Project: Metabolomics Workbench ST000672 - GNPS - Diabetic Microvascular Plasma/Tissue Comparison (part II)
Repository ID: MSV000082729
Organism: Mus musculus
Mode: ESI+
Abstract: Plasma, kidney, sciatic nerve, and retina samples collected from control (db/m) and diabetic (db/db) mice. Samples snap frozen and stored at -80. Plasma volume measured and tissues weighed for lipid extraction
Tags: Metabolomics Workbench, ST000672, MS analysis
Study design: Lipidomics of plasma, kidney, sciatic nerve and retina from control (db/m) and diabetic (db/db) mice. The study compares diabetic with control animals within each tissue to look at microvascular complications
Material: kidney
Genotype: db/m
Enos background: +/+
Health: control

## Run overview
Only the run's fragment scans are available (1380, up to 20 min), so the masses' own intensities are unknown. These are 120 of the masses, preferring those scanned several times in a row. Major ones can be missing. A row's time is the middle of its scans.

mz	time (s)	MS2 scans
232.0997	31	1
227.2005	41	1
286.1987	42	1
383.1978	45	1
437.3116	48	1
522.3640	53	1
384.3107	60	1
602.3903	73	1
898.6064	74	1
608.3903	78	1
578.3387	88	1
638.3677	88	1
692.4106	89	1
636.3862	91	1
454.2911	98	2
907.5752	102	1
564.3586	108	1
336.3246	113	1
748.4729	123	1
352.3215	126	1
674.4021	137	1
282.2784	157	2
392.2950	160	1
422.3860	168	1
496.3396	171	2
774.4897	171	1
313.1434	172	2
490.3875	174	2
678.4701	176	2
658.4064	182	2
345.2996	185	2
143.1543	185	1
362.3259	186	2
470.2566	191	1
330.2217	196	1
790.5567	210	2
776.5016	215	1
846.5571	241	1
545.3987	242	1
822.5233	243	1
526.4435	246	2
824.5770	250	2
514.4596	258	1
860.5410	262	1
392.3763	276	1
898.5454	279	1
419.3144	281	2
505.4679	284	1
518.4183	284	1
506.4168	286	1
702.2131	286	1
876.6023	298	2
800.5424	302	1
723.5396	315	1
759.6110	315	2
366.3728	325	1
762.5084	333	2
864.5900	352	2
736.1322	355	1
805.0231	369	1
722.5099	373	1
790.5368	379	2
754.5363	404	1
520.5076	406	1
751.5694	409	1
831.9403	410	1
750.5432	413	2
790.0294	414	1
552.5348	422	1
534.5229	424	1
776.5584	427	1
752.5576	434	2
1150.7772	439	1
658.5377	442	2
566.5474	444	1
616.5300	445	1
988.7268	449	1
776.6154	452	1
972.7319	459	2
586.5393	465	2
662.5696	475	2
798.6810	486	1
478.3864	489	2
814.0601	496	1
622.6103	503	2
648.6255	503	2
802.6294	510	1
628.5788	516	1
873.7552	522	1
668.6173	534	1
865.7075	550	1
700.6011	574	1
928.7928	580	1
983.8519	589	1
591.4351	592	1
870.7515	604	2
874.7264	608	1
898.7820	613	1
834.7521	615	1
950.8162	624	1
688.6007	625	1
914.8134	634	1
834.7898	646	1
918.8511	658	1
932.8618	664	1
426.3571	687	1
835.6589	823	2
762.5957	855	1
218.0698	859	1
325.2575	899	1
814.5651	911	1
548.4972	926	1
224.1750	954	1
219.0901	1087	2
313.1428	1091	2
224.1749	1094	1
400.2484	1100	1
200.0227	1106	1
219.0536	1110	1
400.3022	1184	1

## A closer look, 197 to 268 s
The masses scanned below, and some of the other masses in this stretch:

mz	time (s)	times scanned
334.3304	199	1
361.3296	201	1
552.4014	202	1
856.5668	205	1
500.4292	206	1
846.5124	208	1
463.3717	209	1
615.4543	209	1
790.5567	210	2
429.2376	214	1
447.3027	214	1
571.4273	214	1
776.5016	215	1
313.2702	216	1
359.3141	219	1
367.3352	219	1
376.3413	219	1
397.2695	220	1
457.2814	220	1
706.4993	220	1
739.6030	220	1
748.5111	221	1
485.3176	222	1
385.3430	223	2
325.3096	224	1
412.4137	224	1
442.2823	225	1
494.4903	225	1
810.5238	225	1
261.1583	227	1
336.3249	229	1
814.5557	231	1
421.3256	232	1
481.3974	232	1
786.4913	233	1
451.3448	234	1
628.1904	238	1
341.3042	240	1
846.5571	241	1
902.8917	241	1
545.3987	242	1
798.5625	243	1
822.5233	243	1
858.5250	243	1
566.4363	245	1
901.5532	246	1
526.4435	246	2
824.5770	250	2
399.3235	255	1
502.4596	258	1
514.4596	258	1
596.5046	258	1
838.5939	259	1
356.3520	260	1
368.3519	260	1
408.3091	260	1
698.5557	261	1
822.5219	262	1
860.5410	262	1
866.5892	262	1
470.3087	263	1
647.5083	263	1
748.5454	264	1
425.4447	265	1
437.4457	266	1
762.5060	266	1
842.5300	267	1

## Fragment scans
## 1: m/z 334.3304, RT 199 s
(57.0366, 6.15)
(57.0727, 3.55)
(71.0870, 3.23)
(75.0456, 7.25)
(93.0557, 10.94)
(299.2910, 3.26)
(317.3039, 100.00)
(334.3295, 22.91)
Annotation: Tentatively the lipid MG O-16:0 (C19H40O3, [M+NH4]+). (p = 0.68).
Annotated peaks: 93.0557 = C3H9O3+; 317.3039 = C19H41O3+ loss of NH3; 334.3295 = precursor

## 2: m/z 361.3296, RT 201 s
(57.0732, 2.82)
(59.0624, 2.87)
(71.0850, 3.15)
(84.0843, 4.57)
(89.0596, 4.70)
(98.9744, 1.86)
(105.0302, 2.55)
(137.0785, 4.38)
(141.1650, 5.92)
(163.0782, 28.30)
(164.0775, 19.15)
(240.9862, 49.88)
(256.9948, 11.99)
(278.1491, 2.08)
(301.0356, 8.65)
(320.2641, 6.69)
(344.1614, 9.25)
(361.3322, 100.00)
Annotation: Small ions: 89.0596 C4H9O2+, 71.0850 C5H11+.

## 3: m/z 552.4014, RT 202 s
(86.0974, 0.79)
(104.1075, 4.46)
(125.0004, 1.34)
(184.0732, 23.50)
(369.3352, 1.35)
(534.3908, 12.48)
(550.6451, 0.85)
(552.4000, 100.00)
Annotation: Fragments are those of a lysophosphatidylcholine. Mass fits LPC 20:0, C28H58NO7P, as [M+H]+. The spectrum gives chain length, not branching or attachment site.
Annotated peaks: 104.1075 = C5H14NO+; 125.0004 = C2H6O4P+; 369.3352 = C23H45O3+ loss of C5H14NO4P; 534.3908 = C28H57NO6P+ loss of H2O; 552.4000 = precursor

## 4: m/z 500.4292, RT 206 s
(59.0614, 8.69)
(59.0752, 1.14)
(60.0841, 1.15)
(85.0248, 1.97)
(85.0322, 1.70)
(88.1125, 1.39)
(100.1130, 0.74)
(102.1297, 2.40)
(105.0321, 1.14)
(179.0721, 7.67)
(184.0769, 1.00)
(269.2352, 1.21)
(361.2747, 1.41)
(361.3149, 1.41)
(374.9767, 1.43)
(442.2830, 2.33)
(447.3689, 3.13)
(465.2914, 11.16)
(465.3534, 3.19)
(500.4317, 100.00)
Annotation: Small ions: 100.1130 C6H14N+, 88.1125 C5H14N+, 59.0614 C2H7N2+.

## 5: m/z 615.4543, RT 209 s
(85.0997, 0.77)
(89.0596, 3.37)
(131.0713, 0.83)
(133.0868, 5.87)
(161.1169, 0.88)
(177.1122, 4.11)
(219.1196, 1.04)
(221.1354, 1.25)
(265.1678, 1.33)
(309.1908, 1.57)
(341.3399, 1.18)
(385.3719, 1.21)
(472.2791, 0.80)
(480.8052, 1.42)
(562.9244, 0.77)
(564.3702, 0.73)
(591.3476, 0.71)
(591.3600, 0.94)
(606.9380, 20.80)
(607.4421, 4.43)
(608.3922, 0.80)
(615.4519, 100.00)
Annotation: Small ions: 133.0868 C6H13O3+, 89.0596 C4H9O2+. Commonly read as 133.0868 (polyethylene glycol unit), 89.0596 (polyethylene glycol unit), though other structures fit.

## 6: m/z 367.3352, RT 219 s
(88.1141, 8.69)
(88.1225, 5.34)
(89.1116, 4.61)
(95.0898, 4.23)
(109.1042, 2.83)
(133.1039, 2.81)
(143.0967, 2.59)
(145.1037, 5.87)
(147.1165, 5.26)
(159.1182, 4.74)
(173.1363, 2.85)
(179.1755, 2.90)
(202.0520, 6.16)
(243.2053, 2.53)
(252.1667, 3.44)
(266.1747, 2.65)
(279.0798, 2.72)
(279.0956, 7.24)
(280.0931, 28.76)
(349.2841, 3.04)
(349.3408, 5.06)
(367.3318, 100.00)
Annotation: Small ions: 147.1165 C11H15+.

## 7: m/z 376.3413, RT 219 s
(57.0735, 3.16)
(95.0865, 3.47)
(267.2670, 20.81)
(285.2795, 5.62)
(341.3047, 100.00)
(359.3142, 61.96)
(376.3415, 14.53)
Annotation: Ion C21H46NO4+, likely [M+NH4]+ of C21H42O4; structure open. (p = 1.00).
Annotated peaks: 267.2670 = C18H35O+; 285.2795 = C18H37O2+ loss of C3H9NO2; 341.3047 = C21H41O3+ loss of H2O + NH3; 359.3142 = C21H43O4+ loss of NH3; 376.3415 = precursor

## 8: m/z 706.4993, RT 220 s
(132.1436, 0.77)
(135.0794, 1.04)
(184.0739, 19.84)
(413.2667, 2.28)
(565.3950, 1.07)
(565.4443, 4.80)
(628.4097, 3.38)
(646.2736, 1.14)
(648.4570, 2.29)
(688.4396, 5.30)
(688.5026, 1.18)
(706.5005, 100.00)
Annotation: Ion C37H73NO9P+, likely [M+H]+ of C37H72NO9P; structure open. (p = 0.73).
Annotated peaks: 413.2667 = C19H42O7P+; 565.4443 = C34H61O6+; 628.4097 = C34H61O8P+•; 648.4570 = C34H67NO8P+ loss of C3H6O; 706.5005 = precursor

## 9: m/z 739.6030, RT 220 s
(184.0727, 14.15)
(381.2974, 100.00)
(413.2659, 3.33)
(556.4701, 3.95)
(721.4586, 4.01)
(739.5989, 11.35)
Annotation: Comes out with scan 7, and together they fit one molecule, C21H42O4, as [M+NH4]+ there and [2M+Na]+ here. Probably MG 18:0, C21H42O4, as [2M+Na]+. Another ion of the same compound would help confirm this. (p = 0.85).
Annotated peaks: 381.2974 = C21H42NaO4+; 739.5989 = precursor

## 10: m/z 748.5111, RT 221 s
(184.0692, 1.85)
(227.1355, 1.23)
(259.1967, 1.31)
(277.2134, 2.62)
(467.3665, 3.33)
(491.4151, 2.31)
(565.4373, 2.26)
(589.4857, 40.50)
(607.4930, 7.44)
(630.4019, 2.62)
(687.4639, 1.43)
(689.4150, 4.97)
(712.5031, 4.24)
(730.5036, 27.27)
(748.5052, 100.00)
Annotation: Precursor loses H2O to 730.5036, C2H8NO4P to 607.4930.

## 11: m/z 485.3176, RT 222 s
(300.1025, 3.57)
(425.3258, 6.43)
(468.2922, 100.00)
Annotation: Formula candidates: C23H46N2NaO7+ 0.44. Precursor loses NH3 to 468.2922.

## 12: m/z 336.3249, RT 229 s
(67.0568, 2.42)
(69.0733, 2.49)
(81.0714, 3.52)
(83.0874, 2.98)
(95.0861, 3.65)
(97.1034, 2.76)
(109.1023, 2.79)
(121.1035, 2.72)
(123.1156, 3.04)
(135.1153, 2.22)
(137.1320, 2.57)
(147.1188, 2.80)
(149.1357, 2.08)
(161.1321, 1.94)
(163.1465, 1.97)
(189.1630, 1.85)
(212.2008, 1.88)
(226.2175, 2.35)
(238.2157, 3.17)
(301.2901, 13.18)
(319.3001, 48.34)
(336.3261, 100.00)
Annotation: The ion is C22H42NO+. (p = 0.99).
Annotated peaks: 95.0861 = C7H11+; 109.1023 = C8H13+; 137.1320 = C10H17+ loss of C12H25NO; 161.1321 = C12H17+; 226.2175 = C14H28NO+ loss of C8H14; 238.2157 = C15H28NO+ loss of C7H14; 301.2901 = C22H37+ loss of H2O + NH3; 319.3001 = C22H39O+ loss of NH3; 336.3261 = precursor

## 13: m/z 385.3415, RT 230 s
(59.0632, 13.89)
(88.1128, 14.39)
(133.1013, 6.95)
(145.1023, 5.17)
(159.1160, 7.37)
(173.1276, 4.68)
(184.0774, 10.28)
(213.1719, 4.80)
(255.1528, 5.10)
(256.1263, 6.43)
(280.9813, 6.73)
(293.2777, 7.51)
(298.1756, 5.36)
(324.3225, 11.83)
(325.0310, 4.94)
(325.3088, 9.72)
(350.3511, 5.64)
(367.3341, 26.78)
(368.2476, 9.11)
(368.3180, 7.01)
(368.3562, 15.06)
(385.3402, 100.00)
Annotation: Precursor loses NH3 to 368.3180, H2O to 367.3341. Small ions: 145.1023 C11H13+, 133.1013 C10H13+, 88.1128 C5H14N+.

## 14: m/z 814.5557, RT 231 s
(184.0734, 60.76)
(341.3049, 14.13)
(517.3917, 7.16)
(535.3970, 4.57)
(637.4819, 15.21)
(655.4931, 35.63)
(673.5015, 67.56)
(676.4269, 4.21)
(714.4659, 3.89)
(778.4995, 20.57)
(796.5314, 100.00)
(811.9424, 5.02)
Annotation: Tentative composition C44H81NO10P+. (p = 0.56).
Annotated peaks: 341.3049 = C21H41O3+; 517.3917 = C32H53O5+; 535.3970 = C32H55O6+

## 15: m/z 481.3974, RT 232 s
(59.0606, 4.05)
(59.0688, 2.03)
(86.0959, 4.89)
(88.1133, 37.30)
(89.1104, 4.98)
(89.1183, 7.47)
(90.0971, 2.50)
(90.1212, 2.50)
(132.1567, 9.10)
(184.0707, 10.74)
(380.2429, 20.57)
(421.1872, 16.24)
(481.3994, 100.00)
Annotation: Small ions: 86.0959 C5H12N+, 59.0606 C2H7N2+.

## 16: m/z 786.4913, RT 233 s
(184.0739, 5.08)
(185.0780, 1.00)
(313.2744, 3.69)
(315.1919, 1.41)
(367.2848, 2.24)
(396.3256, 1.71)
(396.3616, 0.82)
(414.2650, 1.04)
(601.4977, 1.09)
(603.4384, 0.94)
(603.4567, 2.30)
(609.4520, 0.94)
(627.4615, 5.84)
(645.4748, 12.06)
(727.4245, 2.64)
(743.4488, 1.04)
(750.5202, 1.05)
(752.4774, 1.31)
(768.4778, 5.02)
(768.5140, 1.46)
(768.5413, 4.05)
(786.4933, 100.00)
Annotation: Tentative composition C41H73NO11P+. (p = 0.80).
Annotated peaks: 313.2744 = C19H37O3+; 315.1919 = C13H32O6P+; 367.2848 = C22H39O4+; 396.3616 = C28H46N+; 414.2650 = C25H36NO4+; 601.4977 = C35H70O5P+ loss of C6H3NO6; 603.4567 = C37H64O4P+ loss of C4H9NO7; 645.4748 = C39H65O7+ loss of C2H8NO4P; 743.4488 = C39H68O11P+ loss of C2H5N; 768.4778 = C41H71NO10P+ loss of H2O; 786.4933 = precursor

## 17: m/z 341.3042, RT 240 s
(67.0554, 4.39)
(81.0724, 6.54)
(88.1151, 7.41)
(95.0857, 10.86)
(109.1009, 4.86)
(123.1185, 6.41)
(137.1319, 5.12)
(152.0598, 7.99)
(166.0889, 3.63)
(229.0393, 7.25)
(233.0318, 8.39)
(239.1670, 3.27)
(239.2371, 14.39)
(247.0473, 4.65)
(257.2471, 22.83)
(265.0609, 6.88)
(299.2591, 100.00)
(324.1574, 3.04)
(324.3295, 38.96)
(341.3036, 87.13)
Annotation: Precursor loses C3H6 to 299.2591. Small ions: 137.1319 C10H17+, 95.0857 C7H11+.

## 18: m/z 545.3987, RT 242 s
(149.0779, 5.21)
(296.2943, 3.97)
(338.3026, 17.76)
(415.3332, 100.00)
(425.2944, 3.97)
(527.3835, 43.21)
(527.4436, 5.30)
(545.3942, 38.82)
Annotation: Ion C29H57N2O5S+, likely [M+H]+ of C29H56N2O5S; structure open. (p = 0.93).
Ranked candidates for C29H56N2O5S [M+H]+: CCCCCCCCCCCCCCCCCC(=O)SCCNC(=O)CCNC(=O)C(O)C(C)(C)CO (in silico) 17%; something else 83%
Annotated peaks: 415.3332 = C26H43N2O2+; 545.3942 = precursor

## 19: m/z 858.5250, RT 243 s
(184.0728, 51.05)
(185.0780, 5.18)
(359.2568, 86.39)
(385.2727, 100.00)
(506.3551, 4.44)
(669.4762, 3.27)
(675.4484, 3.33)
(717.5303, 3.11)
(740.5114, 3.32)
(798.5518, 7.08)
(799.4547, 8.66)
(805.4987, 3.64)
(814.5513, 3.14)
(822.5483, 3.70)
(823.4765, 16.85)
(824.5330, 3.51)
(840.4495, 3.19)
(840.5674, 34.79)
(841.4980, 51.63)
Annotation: The ion is C48H77NO10P+. (p = 0.99).
Annotated peaks: 359.2568 = C23H35O3+; 799.4547 = C45H68O10P+ loss of C3H9N; 841.4980 = C48H74O10P+ loss of NH3

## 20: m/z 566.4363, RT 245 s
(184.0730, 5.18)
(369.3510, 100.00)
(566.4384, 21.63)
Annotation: [M+NH4]+ of C33H56O6; a weak lead is cholesteryl galactoside, CC(C)CCCC(C)C1CCC2C3CC=C4CC(OC5OC(CO)C(O)C(O)C5O)CCC4(C)C3CCC12C or something close to it. (p = 0.64). Likely class: Steroids and steroid derivatives.
Annotated peaks: 369.3510 = C27H45+ loss of C6H15NO6; 566.4384 = precursor

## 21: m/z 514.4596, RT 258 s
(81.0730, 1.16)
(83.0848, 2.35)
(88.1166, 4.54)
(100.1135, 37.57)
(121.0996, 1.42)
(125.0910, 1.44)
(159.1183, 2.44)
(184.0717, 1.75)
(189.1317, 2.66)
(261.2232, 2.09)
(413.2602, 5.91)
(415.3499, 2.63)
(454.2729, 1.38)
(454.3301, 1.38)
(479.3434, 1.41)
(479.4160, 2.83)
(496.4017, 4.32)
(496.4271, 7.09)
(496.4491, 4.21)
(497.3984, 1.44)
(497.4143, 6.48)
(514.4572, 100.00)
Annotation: Precursor loses H2O to 496.4491. Small ions: 83.0848 C6H11+.

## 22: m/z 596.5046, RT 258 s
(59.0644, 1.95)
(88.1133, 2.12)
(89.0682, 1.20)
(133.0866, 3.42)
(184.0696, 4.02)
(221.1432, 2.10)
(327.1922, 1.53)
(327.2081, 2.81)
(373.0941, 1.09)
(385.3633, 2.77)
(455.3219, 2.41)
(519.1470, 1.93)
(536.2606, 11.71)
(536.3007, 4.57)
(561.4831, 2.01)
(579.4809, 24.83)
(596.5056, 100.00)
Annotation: Precursor loses NH3 to 579.4809. Small ions: 133.0866 C6H13O3+.

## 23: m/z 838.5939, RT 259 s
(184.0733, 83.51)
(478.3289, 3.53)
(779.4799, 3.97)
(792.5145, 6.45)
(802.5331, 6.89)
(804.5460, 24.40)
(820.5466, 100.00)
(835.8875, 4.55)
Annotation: Tentative composition C47H85NO9P+.

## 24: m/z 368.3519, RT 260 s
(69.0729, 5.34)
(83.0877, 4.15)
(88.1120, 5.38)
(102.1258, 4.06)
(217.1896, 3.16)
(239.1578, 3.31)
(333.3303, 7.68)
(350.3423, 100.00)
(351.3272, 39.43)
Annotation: Ion C23H46NO2+, likely [M+H]+ of C23H45NO2; structure open. (p = 0.77).
Annotated peaks: 88.1120 = C5H14N+; 350.3423 = C23H44NO+ loss of H2O; 351.3272 = C23H43O2+ loss of NH3

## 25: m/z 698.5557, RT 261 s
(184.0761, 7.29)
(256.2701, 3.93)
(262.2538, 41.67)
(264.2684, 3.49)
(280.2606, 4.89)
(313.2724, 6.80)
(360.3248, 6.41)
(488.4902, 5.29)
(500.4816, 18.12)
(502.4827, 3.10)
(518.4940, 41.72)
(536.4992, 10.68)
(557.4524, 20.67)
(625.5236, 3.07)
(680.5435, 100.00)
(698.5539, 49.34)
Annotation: Ion C40H76NO8+, likely [M+H]+ of C40H75NO8; structure open. (p = 0.97).
Annotated peaks: 262.2538 = C18H32N+; 313.2724 = C19H37O3+; 360.3248 = C24H42NO+; 500.4816 = C34H62NO+ loss of C6H14O7; 518.4940 = C34H64NO2+ loss of C6H12O6; 536.4992 = C38H64O+•; 680.5435 = C40H74NO7+ loss of H2O; 698.5539 = precursor

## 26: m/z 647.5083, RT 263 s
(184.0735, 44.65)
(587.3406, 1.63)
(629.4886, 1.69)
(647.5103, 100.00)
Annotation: [M+H]+ of SM 30:1;O2, C35H71N2O6P (rule-based lipid annotation). Sum composition; the individual chains are not resolved.

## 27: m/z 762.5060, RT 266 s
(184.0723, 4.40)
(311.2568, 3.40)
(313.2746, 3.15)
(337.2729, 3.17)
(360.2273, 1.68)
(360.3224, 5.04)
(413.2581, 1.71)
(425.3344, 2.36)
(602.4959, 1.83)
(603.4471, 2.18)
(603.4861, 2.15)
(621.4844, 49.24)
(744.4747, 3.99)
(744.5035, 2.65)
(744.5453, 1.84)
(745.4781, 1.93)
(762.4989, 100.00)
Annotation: Formula only (level 4): ion C43H73NO8P+; adduct uncertain.
Annotated peaks: 311.2568 = C19H35O3+; 313.2746 = C19H37O3+; 337.2729 = C21H37O3+; 762.4989 = precursor

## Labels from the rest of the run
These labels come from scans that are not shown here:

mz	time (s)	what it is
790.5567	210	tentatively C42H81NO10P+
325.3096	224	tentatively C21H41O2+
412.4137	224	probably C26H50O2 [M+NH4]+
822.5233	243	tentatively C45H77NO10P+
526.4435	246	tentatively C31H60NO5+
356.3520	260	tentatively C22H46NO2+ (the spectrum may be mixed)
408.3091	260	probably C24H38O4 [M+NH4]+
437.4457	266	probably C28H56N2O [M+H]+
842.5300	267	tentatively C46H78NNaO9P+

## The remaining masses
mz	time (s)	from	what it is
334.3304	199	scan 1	tentatively MG O-16:0, C19H40O3 [M+NH4]+
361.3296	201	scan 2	unlabelled
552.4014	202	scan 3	LPC 20:0, C28H58NO7P [M+H]+
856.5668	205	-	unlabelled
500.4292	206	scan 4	unlabelled
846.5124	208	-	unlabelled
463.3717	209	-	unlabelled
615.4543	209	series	probably an ethoxylated polymer, one of a series with steps of C2H4O
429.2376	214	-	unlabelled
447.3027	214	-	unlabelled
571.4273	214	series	probably an ethoxylated polymer, one of a series with steps of C2H4O
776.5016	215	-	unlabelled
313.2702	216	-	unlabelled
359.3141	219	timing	probably [M+H]+ of the molecule that gives 739.6030 (likely MG 18:0)
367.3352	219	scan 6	unlabelled
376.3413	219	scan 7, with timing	probably [M+NH4]+ of the molecule that gives 739.6030 (likely MG 18:0)
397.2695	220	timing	probably [M+K]+ of the molecule that gives 739.6030 (likely MG 18:0)
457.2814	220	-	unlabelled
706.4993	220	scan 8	probably C37H72NO9P [M+H]+
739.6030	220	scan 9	likely MG 18:0, C21H42O4 [2M+Na]+
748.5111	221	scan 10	unlabelled
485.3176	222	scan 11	unlabelled
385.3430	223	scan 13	unlabelled
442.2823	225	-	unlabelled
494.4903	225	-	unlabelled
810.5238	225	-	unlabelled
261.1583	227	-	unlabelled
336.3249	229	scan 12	C22H42NO+
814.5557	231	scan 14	tentatively C44H81NO10P+
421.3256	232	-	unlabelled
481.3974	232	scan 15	unlabelled
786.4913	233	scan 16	tentatively C41H73NO11P+
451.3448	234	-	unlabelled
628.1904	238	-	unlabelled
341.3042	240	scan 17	unlabelled
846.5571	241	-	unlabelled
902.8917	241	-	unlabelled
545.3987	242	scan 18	probably C29H56N2O5S [M+H]+
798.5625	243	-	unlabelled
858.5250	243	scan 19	C48H77NO10P+
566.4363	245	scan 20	tentatively cholesteryl galactoside or an isomer, C33H56O6 [M+NH4]+
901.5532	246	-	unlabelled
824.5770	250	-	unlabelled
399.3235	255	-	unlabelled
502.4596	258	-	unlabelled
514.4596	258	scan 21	unlabelled
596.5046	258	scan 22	unlabelled
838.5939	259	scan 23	tentatively C47H85NO9P+
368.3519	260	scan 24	probably C23H45NO2 [M+H]+
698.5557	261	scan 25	probably C40H75NO8 [M+H]+
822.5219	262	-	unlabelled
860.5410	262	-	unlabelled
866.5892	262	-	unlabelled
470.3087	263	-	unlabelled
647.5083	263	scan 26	SM 30:1;O2, C35H71N2O6P [M+H]+
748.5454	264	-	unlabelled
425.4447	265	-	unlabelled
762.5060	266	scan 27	C43H73NO8P+

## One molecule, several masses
- At 220 s, 4 masses probably come from one molecule, likely MG 18:0 (C21H42O4): 739.6030 [2M+Na]+, 359.3141 [M+H]+, 376.3413 [M+NH4]+ and 397.2695 [M+K]+.